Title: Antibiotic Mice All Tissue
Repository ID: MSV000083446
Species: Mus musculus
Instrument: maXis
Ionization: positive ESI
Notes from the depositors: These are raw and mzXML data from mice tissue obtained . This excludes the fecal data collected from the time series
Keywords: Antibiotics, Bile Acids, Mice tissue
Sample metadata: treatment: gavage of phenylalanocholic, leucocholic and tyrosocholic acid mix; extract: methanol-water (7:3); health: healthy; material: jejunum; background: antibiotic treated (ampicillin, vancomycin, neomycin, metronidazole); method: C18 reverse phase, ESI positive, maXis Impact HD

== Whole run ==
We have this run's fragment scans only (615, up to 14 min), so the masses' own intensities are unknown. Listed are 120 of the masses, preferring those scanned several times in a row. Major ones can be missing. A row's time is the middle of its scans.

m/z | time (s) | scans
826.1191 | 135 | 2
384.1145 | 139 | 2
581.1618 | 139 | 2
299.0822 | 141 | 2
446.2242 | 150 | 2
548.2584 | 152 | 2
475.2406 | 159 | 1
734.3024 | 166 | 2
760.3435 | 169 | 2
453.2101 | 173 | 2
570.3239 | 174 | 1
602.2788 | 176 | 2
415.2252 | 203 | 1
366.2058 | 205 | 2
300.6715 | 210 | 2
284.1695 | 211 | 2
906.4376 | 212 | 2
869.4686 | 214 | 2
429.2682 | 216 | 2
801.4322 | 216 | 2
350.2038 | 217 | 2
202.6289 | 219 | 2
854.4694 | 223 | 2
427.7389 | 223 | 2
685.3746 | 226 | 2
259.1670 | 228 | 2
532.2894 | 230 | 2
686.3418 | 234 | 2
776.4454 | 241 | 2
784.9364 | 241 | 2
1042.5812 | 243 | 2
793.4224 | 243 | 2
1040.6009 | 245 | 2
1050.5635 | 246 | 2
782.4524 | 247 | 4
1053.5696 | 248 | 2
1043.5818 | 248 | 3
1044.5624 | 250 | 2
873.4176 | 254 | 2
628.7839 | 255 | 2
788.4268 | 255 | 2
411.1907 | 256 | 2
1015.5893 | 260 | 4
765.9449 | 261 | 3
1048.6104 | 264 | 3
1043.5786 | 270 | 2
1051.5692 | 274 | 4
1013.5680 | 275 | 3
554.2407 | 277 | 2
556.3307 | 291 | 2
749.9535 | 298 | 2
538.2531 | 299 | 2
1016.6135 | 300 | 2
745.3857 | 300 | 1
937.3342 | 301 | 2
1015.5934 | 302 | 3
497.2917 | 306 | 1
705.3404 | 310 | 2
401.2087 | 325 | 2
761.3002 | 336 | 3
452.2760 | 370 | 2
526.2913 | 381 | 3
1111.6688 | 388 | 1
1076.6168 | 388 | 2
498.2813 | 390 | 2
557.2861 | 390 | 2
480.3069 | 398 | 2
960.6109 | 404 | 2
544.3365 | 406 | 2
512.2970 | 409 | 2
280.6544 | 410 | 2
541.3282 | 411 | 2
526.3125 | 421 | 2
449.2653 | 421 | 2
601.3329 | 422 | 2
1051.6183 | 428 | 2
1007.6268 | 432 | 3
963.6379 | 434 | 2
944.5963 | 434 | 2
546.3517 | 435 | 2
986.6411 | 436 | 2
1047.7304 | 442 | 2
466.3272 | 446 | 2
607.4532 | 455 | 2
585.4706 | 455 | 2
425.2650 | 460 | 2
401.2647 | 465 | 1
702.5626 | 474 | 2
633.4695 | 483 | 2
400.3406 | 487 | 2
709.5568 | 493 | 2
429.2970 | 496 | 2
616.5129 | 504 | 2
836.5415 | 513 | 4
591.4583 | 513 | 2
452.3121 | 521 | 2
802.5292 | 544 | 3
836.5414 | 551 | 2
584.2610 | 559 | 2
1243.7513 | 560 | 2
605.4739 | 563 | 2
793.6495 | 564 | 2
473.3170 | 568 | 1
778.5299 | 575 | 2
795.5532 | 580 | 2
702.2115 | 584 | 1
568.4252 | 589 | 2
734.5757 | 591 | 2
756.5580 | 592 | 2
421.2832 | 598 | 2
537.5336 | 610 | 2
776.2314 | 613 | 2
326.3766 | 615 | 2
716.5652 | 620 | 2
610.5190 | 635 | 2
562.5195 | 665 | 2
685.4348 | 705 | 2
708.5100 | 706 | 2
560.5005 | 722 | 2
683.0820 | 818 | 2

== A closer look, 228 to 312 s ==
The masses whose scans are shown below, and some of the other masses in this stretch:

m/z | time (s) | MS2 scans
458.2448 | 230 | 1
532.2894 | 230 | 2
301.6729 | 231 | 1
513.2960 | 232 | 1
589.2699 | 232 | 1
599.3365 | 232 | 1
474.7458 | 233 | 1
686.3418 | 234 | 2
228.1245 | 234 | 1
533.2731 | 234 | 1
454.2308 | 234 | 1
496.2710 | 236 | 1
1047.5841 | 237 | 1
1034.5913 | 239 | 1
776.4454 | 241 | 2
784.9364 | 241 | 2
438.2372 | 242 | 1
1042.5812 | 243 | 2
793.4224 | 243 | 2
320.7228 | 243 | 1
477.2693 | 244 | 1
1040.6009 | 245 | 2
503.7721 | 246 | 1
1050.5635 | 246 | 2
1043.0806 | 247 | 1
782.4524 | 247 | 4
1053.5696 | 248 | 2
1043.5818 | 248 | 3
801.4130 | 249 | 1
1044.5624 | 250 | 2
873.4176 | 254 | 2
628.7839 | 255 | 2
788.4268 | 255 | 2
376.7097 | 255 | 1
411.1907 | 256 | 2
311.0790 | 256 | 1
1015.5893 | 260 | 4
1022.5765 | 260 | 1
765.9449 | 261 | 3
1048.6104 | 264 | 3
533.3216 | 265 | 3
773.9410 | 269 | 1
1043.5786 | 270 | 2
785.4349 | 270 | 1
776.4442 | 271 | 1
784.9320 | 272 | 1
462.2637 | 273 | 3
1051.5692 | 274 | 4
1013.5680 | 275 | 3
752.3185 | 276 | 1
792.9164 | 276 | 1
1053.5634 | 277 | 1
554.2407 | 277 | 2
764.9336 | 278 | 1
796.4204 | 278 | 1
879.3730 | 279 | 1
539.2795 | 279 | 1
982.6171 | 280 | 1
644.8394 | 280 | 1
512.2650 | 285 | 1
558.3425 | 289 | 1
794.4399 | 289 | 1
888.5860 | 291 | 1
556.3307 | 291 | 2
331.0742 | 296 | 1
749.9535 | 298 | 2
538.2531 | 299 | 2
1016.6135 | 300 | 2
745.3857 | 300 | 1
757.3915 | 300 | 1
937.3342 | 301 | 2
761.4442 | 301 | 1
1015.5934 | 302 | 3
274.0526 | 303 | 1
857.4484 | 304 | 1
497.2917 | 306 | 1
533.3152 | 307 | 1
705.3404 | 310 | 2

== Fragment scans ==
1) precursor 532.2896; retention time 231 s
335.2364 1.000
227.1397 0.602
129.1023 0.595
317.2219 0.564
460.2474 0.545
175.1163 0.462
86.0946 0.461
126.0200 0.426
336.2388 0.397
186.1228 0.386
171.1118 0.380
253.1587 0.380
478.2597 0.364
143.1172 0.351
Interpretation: The ion is C26H46NO8S+. A better scan would help confirm this.

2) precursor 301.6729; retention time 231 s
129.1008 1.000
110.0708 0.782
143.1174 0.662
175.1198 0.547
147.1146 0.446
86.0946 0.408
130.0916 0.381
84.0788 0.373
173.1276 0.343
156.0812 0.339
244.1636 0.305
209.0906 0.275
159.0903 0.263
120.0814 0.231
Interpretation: Unassigned.

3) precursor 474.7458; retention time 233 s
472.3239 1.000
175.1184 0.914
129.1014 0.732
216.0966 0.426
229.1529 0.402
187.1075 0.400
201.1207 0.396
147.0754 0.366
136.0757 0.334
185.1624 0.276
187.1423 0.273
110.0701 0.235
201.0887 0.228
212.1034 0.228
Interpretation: Low-mass fragments fit 147.0754 C5H11N2O3+.

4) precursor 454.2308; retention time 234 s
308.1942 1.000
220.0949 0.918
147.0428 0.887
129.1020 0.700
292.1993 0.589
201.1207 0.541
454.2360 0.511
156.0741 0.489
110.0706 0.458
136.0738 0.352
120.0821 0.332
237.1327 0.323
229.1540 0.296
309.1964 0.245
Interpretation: Ion formula probably C25H32N3O5+. (p = 0.56).
Peak formulas, by exact mass: 454.2360: C25H32N3O5+ precursor; 308.1942: C16H26N3O3+; 229.1540: C11H21N2O3+; 220.0949: C12H14NO3+; 147.0428: C9H7O2+; 129.1020: C6H13N2O+; 110.0706: C5H8N3+

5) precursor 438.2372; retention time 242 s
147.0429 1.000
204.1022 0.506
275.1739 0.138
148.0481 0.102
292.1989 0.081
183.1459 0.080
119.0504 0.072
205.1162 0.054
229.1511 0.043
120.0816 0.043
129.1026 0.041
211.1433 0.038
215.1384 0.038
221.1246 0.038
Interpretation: Tentatively Dicoumaroyl Spermidine, O=C(C=Cc1ccc(O)cc1)NCCCCNCCCNC(=O)C=Cc1ccc(O)cc1 or a related isomer (C25H31N3O4, [M+H]+). (p = 0.60).
Peak formulas, by exact mass: 275.1739: C16H23N2O2+; 204.1022: C12H14NO2+; 147.0429: C9H7O2+; 129.1026: C6H13N2O+
Ranked candidates for C25H31N3O4 [M+H]+: Dicoumaroyl Spermidine, O=C(C=Cc1ccc(O)cc1)NCCCCNCCCNC(=O)C=Cc1ccc(O)cc1 (0.50); O=C1CC(c2ccc(O)cc2)NCCCN(C(=O)C=Cc2ccc(O)cc2)CCCCN1 (0.09); O=C1CC(c2ccc(O)cc2)NCCCCN(C(=O)C=Cc2ccc(O)cc2)CCCN1 (in silico) (0.03); something else (0.38)

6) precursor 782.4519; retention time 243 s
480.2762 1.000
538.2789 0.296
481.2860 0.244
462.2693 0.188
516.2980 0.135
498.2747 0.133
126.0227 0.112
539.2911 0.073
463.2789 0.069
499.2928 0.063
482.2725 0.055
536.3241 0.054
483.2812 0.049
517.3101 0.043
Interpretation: Ion formula probably C41H68NO11S+. A better scan would help confirm this. (p = 0.58).
Peak formulas, by exact mass: 516.2980: C26H46NO7S+; 499.2928: C23H47O9S+; 498.2747: C22H44NO9S+; 482.2725: C25H40NO8+; 126.0227: C2H8NO3S+
Ranked candidates for C41H67NO11S [M+H]+: CC(CCC(=O)NCCS(=O)(=O)O)C1CCC2C3C(OC4OC5OC6(C)CCC7C(C)CCC(C4C)C57OO6)CC4CC(O)CCC4(C)C3CC(O)C12C (0.09); CC(CCC(=O)NCCS(=O)(=O)O)C1CCC2C3C(O)CC4CC(OC5OC6OC7(C)CCC8C(C)CCC(C5C)C68OO7)CCC4(C)C3CC(O)C12C (0.09); CC(CCC(=O)NCCS(=O)(=O)O)C1CCC2C3C(O)C(O)C4CC(OC5OC6OC7(C)CCC8C(C)CCC(C5C)C68OO7)CCC4(C)C3CCC12C (0.07); something else (0.75)

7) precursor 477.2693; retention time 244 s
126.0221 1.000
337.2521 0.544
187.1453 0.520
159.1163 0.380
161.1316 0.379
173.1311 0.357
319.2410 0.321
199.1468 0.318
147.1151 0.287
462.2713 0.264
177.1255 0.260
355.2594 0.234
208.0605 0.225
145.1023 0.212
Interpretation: Ion C24H37N4O6+, likely [M+H]+ of C24H36N4O6; structure open. (p = 0.76).
Peak formulas, by exact mass: 337.2521: C22H31N3+•; 208.0605: C10H10NO4+; 199.1468: C15H19+; 177.1255: C10H15N3+•; 173.1311: C13H17+; 161.1316: C12H17+; 159.1163: C12H15+

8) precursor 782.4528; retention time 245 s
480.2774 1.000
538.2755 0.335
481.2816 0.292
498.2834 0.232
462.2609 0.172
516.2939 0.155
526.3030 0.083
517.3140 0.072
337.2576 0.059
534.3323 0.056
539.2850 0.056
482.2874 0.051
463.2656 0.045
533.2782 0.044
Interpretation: Ion formula probably C41H68NO11S+. A better scan would help confirm this. (p = 0.60).
Peak formulas, by exact mass: 533.2782: C26H45O9S+; 517.3140: C30H45O7+; 498.2834: C29H40NO6+; 337.2576: C17H37O6+
Ranked candidates for C41H67NO11S [M+H]+: CC(CCC(=O)NCCS(=O)(=O)O)C1CCC2C3C(OC4OC5OC6(C)CCC7C(C)CCC(C4C)C57OO6)CC4CC(O)CCC4(C)C3CC(O)C12C (0.09); CC(CCC(=O)NCCS(=O)(=O)O)C1CCC2C3C(O)CC4CC(OC5OC6OC7(C)CCC8C(C)CCC(C5C)C68OO7)CCC4(C)C3CC(O)C12C (0.09); CC(CCC(=O)NCCS(=O)(=O)O)C1CCC2C3C(O)C(O)C4CC(OC5OC6OC7(C)CCC8C(C)CCC(C5C)C68OO7)CCC4(C)C3CCC12C (0.07); something else (0.75)

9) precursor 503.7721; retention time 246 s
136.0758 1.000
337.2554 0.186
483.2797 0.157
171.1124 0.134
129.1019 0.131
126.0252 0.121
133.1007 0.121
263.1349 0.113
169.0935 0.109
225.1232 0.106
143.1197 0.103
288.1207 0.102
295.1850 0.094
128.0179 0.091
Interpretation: Low-mass fragments fit 136.0758 C8H10NO+, 133.1007 C10H13+. Possible markers: 136.0758 (tyrosine immonium).

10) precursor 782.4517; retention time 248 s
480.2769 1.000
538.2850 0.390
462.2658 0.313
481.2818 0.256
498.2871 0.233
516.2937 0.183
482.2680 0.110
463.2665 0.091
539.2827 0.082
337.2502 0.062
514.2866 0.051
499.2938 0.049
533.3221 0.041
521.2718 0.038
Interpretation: Ion formula probably C41H68NO11S+. A better scan would help confirm this. (p = 0.69).
Peak formulas, by exact mass: 539.2827: C28H43O10+; 538.2850: C28H44NO7S+; 516.2937: C29H42NO7+; 499.2938: C23H47O9S+; 337.2502: C24H33O+
Ranked candidates for C41H67NO11S [M+H]+: CC(CCC(=O)NCCS(=O)(=O)O)C1CCC2C3C(OC4OC5OC6(C)CCC7C(C)CCC(C4C)C57OO6)CC4CC(O)CCC4(C)C3CC(O)C12C (0.10); CC(CCC(=O)NCCS(=O)(=O)O)C1CCC2C3C(O)CC4CC(OC5OC6OC7(C)CCC8C(C)CCC(C5C)C68OO7)CCC4(C)C3CC(O)C12C (0.10); CC(CCC(=O)NCCS(=O)(=O)O)C1CCC2C3C(O)C(O)C4CC(OC5OC6OC7(C)CCC8C(C)CCC(C5C)C68OO7)CCC4(C)C3CCC12C (0.08); something else (0.72)

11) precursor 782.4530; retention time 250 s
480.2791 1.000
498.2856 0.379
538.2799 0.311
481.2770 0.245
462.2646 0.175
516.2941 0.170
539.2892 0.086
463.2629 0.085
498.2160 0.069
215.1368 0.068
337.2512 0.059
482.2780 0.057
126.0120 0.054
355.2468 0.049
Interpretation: Ion formula probably C41H68NO11S+. A better scan would help confirm this. (p = 0.68).
Peak formulas, by exact mass: 539.2892: C25H47O10S+; 538.2799: C28H44NO7S+; 498.2160: C24H36NO8S+; 481.2770: C26H41O8+; 462.2646: C26H40NO4S+; 337.2512: C24H33O+
Ranked candidates for C41H67NO11S [M+H]+: CC(CCC(=O)NCCS(=O)(=O)O)C1CCC2C3C(OC4OC5OC6(C)CCC7C(C)CCC(C4C)C57OO6)CC4CC(O)CCC4(C)C3CC(O)C12C (0.10); CC(CCC(=O)NCCS(=O)(=O)O)C1CCC2C3C(O)CC4CC(OC5OC6OC7(C)CCC8C(C)CCC(C5C)C68OO7)CCC4(C)C3CC(O)C12C (0.10); CC(CCC(=O)NCCS(=O)(=O)O)C1CCC2C3C(O)C(O)C4CC(OC5OC6OC7(C)CCC8C(C)CCC(C5C)C68OO7)CCC4(C)C3CCC12C (0.08); something else (0.72)

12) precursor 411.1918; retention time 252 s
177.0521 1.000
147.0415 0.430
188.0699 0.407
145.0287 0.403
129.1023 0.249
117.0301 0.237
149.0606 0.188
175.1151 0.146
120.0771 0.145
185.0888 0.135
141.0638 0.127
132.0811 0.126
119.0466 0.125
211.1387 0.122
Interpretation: The ion is C23H27N2O5+. A better scan would help confirm this.

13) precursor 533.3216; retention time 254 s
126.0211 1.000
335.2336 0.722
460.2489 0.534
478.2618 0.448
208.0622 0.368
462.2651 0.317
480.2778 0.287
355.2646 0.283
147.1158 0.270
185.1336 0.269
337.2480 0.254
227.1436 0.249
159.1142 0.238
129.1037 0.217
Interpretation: Ion C26H49N2O7S+, likely [M+NH4]+ of C26H45NO7S; structure open. A better scan would help confirm this. (p = 0.90).
Peak formulas, by exact mass: 480.2778: C26H42NO5S+ loss of 2 H2O + NH3; 462.2651: C26H40NO4S+; 460.2489: C23H40O7S+•; 337.2480: C19H33N2O3+; 227.1436: C16H19O+; 208.0622: C7H14NO4S+; 147.1158: C11H15+; 126.0211: C2H8NO3S+
Ranked candidates for C26H45NO7S [M+NH4]+: taurohyocholic acid, CC(CCC(=O)NCCS(=O)(=O)O)C1CCC2C3C(O)C(O)C4CC(O)CCC4(C)C3CCC12C (0.24); CC(CCC(=O)NCCS(=O)(=O)O)C1CCC2C3(O)CCC4CC(O)CCC4(C)C3CC(O)C12C (0.05); CC(CCC(=O)NCCS(=O)(=O)O)C1CCC2(O)C3C(O)CC4CC(O)CCC4(C)C3CCC12C (0.04); something else (0.67)

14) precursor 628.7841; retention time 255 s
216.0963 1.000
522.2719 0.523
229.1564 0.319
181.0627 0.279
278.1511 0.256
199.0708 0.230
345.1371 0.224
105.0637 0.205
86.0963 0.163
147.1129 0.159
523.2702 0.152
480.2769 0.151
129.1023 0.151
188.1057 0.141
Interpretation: Low-mass fragments fit 86.0963 C5H12N+. Possible markers: 86.0963 (leucine or isoleucine immonium).

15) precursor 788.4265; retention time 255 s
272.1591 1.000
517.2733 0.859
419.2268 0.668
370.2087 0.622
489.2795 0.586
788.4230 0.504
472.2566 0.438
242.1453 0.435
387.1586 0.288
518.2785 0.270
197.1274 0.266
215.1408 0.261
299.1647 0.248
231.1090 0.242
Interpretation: Ion formula probably C37H58N9O10+. (p = 0.53).
Peak formulas, by exact mass: 788.4230: C37H58N9O10+ precursor; 272.1591: C12H22N3O4+; 215.1408: C13H17N3+•; 197.1274: C10H17N2O2+

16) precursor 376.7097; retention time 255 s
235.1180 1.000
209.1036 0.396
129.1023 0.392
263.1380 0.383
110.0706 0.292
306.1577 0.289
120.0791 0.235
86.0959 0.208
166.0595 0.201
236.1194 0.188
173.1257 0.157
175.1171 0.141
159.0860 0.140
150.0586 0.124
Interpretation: Low-mass fragments fit 129.1023 C6H13N2O+, 110.0706 C5H8N3+, 86.0959 C5H12N+. Possible markers: 110.0706 (histidine immonium), 86.0959 (leucine or isoleucine immonium).

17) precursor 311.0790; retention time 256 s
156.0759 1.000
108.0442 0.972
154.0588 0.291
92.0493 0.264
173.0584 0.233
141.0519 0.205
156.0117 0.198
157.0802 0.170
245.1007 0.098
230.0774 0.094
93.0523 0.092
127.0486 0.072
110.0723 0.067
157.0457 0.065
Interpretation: Likely Sulfadimethoxine, COc1cc(NS(=O)(=O)c2ccc(N)cc2)nc(OC)n1 (C12H14N4O4S, [M+H]+). (p = 0.75). Class: Benzene and substituted derivatives.
Peak formulas, by exact mass: 156.0759: C6H10N3O2+; 156.0117: C6H6NO2S+; 141.0519: C5H7N3O2+•; 108.0442: C6H6NO+; 92.0493: C6H6N+
Ranked candidates for C12H14N4O4S [M+H]+: Sulfadimethoxine, COc1cc(NS(=O)(=O)c2ccc(N)cc2)nc(OC)n1 (0.75); sulphamoprine, COc1cc(OC)nc(NS(=O)(=O)c2ccc(N)cc2)n1 (0.09); Sulfadoxine, COc1ncnc(NS(=O)(=O)c2ccc(N)cc2)c1OC (0.05); something else (0.11)

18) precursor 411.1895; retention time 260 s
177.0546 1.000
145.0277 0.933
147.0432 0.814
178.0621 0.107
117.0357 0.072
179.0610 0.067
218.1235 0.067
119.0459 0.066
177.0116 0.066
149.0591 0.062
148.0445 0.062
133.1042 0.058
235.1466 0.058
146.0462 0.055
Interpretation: Likely COc1cc(C=CC(=O)NCCCCNC(=O)C=Cc2ccc(O)cc2)ccc1O (C23H26N2O5, [M+H]+). (p = 0.78). Class: Cinnamic acids and derivatives.
Peak formulas, by exact mass: 235.1466: C18H19+; 178.0621: C10H10O3+•; 177.0546: C10H9O3+ feruloyl acylium; 149.0591: C9H9O2+; 147.0432: C9H7O2+ coumaroyl acylium; 145.0277: C9H5O2+; 119.0459: C3H7N2O3+
Ranked candidates for C23H26N2O5 [M+H]+: COc1cc(C=CC(=O)NCCCCNC(=O)C=Cc2ccc(O)cc2)ccc1O (0.78); something else (0.22)

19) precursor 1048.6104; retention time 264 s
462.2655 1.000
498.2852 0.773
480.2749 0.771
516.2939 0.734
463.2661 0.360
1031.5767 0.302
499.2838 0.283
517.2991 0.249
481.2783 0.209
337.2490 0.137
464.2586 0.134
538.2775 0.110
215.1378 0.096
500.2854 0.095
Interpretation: Ion formula probably C52H94N3O14S2+. This ion alone may not settle the call. (p = 0.89).
Peak formulas, by exact mass: 215.1378: C10H19N2O3+

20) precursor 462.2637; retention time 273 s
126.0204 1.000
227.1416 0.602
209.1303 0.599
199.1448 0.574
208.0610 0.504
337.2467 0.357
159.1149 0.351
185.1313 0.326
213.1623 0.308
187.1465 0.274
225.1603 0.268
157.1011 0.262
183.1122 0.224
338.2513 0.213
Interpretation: Ion formula probably C26H40NO4S+.

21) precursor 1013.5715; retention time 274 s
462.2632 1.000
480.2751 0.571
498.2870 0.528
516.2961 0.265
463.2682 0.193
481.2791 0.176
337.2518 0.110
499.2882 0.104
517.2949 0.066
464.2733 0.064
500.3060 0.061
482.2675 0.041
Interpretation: Ion formula probably C52H89N2O13S2+. This ion alone may not settle the call. (p = 0.61).
Peak formulas, by exact mass: 482.2675: C32H36NO3+

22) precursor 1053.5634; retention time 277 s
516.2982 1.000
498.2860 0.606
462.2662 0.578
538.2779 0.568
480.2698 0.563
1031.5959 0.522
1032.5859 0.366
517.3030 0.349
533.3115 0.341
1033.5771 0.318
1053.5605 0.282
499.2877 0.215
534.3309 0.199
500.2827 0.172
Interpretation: The ion is C52H90N2NaO14S2+. A better scan would help confirm this. (p = 0.98)

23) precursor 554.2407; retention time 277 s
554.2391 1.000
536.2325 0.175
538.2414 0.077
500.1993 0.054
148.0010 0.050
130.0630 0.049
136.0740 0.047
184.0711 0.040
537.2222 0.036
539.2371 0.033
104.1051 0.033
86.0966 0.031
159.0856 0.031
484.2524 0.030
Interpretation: Precursor loses H2O to 536.2325. Low-mass fragments fit 86.0966 C5H12N+.

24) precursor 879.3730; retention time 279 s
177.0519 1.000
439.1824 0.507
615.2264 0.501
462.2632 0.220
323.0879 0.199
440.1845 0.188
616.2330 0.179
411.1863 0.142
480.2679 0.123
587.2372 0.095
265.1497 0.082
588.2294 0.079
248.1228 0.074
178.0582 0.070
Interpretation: Ion C48H55N4O12+, likely [M+H]+ of C48H54N4O12; structure open. (p = 0.70).
Peak formulas, by exact mass: 323.0879: C14H15N2O7+; 265.1497: C9H21N4O5+; 248.1228: C9H18N3O5+; 177.0519: C8H7N3O2+•

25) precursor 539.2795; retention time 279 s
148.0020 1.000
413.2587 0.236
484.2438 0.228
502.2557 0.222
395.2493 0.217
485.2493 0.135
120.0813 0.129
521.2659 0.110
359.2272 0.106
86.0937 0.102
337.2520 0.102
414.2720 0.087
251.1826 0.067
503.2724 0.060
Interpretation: Precursor loses 3 H2O to 485.2493. Low-mass fragments fit 120.0813 C8H10N+. Ranked ion formulas (unconfirmed): C30H37F2N4O3+ 0.11.

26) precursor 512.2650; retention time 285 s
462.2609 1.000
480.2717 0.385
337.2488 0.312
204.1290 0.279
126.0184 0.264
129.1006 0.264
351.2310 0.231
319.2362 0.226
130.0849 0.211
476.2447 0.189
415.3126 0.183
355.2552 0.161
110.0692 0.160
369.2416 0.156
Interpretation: Precursor loses 2 H2O to 476.2447. Low-mass fragments fit 126.0184 C5H4NO3+.

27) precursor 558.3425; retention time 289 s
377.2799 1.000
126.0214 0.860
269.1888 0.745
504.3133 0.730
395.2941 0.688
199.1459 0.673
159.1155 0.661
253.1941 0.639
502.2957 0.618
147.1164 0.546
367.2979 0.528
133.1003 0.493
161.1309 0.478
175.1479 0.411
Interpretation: Ion C29H52NO7S+, likely [M+H]+ of C29H51NO7S; structure open. A better scan would help confirm this. (p = 0.81).
Peak formulas, by exact mass: 504.3133: C29H46NO4S+ loss of 3 H2O; 367.2979: C26H39O+; 269.1888: C19H25O+; 253.1941: C19H25+; 175.1479: C13H19+; 161.1309: C12H17+; 159.1155: C12H15+; 147.1164: C11H15+; 133.1003: C10H13+; 126.0214: C2H8NO3S+

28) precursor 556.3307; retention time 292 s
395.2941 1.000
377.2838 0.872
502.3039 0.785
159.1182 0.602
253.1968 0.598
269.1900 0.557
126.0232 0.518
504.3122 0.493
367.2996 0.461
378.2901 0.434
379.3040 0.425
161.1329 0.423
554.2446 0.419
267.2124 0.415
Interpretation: Ion C29H50NO7S+, likely [M+H]+ of C29H49NO7S; structure open. (p = 0.82). Class: Steroids and steroid derivatives.
Peak formulas, by exact mass: 269.1900: C19H25O+; 267.2124: C17H31S+; 253.1968: C16H29S+; 161.1329: C12H17+
Ranked candidates for C29H49NO7S [M+H]+: CC(=CCCC(C)C1CCC2C3C(O)C(O)C4CC(O)CCC4(C)C3CCC12C)C(=O)NCCS(=O)(=O)O (in silico) (0.07); CC(CCCC(C)C1CCC2C3C(=O)CC4CC(O)CCC4(C)C3CC(O)C12C)C(=O)NCCS(=O)(=O)O (in silico) (0.03); something else (0.90)

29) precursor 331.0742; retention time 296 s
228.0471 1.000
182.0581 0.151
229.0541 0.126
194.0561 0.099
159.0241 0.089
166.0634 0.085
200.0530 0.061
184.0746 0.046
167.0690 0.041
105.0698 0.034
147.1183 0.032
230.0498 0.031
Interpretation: Ion formula probably C16H15N2O4S+. (p = 0.64).
Peak formulas, by exact mass: 229.0541: C13H11NOS+•; 228.0471: C13H10NOS+; 200.0530: C12H10NS+; 184.0746: C12H10NO+; 182.0581: C9H10O4+•

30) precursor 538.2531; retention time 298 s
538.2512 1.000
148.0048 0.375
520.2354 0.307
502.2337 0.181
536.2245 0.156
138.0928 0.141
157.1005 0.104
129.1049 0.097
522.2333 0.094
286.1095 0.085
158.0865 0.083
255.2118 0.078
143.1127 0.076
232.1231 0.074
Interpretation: Precursor loses 2 H2O to 502.2337. Low-mass fragments fit 157.1005 C12H13+.

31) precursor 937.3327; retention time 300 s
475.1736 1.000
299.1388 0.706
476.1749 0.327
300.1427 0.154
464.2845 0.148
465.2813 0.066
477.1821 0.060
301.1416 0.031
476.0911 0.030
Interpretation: Tentatively Bilirubin diglucuronide, C=CC1=C(C)C(=Cc2[nH]c(Cc3[nH]c(C=C4NC(=O)C(C)=C4C=C)c(C)c3CCC(=O)OC3OC(C(=O)O)C(O)C(O)C3O)c(CCC(=O)OC3OC(C(=O)O)C(O)C(O)C3O)c2C)NC1=O or a related isomer (C45H52N4O18, [M+H]+). (p = 0.52). Class: Tetrapyrroles and derivatives.
Peak formulas, by exact mass: 299.1388: C17H19N2O3+
Ranked candidates for C45H52N4O18 [M+H]+: Bilirubin diglucuronide, C=CC1=C(C)C(=Cc2[nH]c(Cc3[nH]c(C=C4NC(=O)C(C)=C4C=C)c(C)c3CCC(=O)OC3OC(C(=O)O)C(O)C(O)C3O)c(CCC(=O)OC3OC(C(=O)O)C(O)C(O)C3O)c2C)NC1=O (0.30); C=CC1=C(C)C(OC(=O)C2OC(O)C(O)C(O)C2O)=NC1=Cc1[nH]c(Cc2[nH]c(C=C3N=C(OC(=O)C4OC(O)C(O)C(O)C4O)C(C=C)=C3C)c(C)c2CCC(=O)O)c(CCC(=O)O)c1C (0.04); something else (0.66)

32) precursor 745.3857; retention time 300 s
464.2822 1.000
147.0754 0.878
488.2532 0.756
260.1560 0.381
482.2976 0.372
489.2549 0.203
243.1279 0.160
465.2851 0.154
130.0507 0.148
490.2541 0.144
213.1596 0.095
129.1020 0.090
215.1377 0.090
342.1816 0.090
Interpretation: Low-mass fragments fit 147.0754 C5H11N2O3+.

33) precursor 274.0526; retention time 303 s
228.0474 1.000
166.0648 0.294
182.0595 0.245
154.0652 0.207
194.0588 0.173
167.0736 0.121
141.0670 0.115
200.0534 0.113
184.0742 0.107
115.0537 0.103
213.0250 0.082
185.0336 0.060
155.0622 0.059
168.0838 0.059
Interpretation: Ion C14H12NO3S+, likely [M+H]+ of C14H11NO3S; structure open. (p = 0.79).
Peak formulas, by exact mass: 228.0474: C13H10NOS+ loss of CH2O2; 200.0534: C12H10NS+ loss of C2H2O3; 194.0588: C13H8NO+ loss of CH4O2S; 182.0595: C12H8NO+ loss of C2H4O2S; 167.0736: C12H9N+•; 166.0648: C12H8N+; 154.0652: C11H8N+; 115.0537: C9H7+

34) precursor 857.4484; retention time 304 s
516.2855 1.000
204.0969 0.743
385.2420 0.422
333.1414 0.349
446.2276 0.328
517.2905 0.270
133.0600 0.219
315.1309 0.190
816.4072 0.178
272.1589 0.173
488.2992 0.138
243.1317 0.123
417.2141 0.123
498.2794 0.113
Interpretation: Unassigned.

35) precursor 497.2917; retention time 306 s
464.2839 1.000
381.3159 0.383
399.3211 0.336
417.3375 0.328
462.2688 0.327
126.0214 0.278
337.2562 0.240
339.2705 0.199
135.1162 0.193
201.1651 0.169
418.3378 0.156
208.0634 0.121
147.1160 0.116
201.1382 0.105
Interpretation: Ion formula probably C27H45O6S+. Much of the strong signal is not assigned to this ion.

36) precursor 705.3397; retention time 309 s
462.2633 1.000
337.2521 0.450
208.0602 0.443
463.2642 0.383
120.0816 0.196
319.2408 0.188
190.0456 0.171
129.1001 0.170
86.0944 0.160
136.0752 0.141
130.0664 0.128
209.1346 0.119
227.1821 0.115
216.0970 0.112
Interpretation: Low-mass fragments fit 120.0816 C8H10N+. Possible markers: 120.0816 (phenylalanine immonium).

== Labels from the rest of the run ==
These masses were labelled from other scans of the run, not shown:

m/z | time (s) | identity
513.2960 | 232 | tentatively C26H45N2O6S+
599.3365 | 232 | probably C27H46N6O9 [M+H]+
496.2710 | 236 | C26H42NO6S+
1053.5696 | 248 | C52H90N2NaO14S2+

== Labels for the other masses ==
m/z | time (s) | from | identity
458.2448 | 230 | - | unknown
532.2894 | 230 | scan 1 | probably C26H46NO8S+
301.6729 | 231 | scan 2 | unknown
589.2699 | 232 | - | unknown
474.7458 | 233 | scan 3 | unknown
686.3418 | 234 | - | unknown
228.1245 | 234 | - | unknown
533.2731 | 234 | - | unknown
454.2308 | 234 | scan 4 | tentatively C25H32N3O5+
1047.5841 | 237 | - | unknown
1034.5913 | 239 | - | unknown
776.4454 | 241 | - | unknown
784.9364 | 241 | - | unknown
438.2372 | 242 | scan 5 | tentatively Dicoumaroyl Spermidine or an isomer, C25H31N3O4 [M+H]+
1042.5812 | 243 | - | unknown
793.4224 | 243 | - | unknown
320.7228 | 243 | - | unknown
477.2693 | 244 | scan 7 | probably C24H36N4O6 [M+H]+
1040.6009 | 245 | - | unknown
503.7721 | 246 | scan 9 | unknown
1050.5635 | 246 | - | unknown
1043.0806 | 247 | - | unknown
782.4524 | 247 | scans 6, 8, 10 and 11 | tentatively C41H68NO11S+
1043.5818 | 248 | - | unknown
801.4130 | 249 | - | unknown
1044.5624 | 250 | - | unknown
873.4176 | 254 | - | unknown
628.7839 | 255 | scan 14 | unknown
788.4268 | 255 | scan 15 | tentatively C37H58N9O10+
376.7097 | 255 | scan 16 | unknown
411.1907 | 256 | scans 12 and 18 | likely COc1cc(C=CC(=O)NCCCCNC(=O)C=Cc2ccc(O)cc2)ccc1O, C23H26N2O5 [M+H]+
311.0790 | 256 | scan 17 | likely Sulfadimethoxine, C12H14N4O4S [M+H]+, often an added standard
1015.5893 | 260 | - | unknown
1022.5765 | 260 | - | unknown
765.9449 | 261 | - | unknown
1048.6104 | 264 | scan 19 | tentatively C52H94N3O14S2+
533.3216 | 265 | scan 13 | probably C26H45NO7S [M+NH4]+
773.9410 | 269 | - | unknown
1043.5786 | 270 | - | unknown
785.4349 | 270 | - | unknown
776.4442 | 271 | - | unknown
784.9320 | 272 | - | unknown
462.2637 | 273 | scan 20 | tentatively C26H40NO4S+
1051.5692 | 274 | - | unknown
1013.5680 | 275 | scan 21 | tentatively C52H89N2O13S2+
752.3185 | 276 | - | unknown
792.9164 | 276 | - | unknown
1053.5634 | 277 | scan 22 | probably C52H90N2NaO14S2+
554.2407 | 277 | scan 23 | unknown
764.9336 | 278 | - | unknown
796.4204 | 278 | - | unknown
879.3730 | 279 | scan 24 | probably C48H54N4O12 [M+H]+
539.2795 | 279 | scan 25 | unknown
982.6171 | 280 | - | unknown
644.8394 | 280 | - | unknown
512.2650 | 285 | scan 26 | unknown
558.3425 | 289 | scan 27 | probably C29H51NO7S [M+H]+
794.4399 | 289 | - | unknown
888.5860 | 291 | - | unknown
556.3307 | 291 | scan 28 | probably C29H49NO7S [M+H]+
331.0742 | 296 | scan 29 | tentatively C16H15N2O4S+
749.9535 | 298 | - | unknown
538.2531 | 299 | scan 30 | unknown
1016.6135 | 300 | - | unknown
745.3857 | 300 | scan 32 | unknown
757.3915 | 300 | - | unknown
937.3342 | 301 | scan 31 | tentatively Bilirubin diglucuronide or an isomer, C45H52N4O18 [M+H]+
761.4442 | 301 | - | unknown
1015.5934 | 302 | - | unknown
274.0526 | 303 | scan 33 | probably C14H11NO3S [M+H]+
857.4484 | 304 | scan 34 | unknown
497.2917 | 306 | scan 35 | tentatively C27H45O6S+ (the spectrum may be mixed)
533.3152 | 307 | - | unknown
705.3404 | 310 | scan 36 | unknown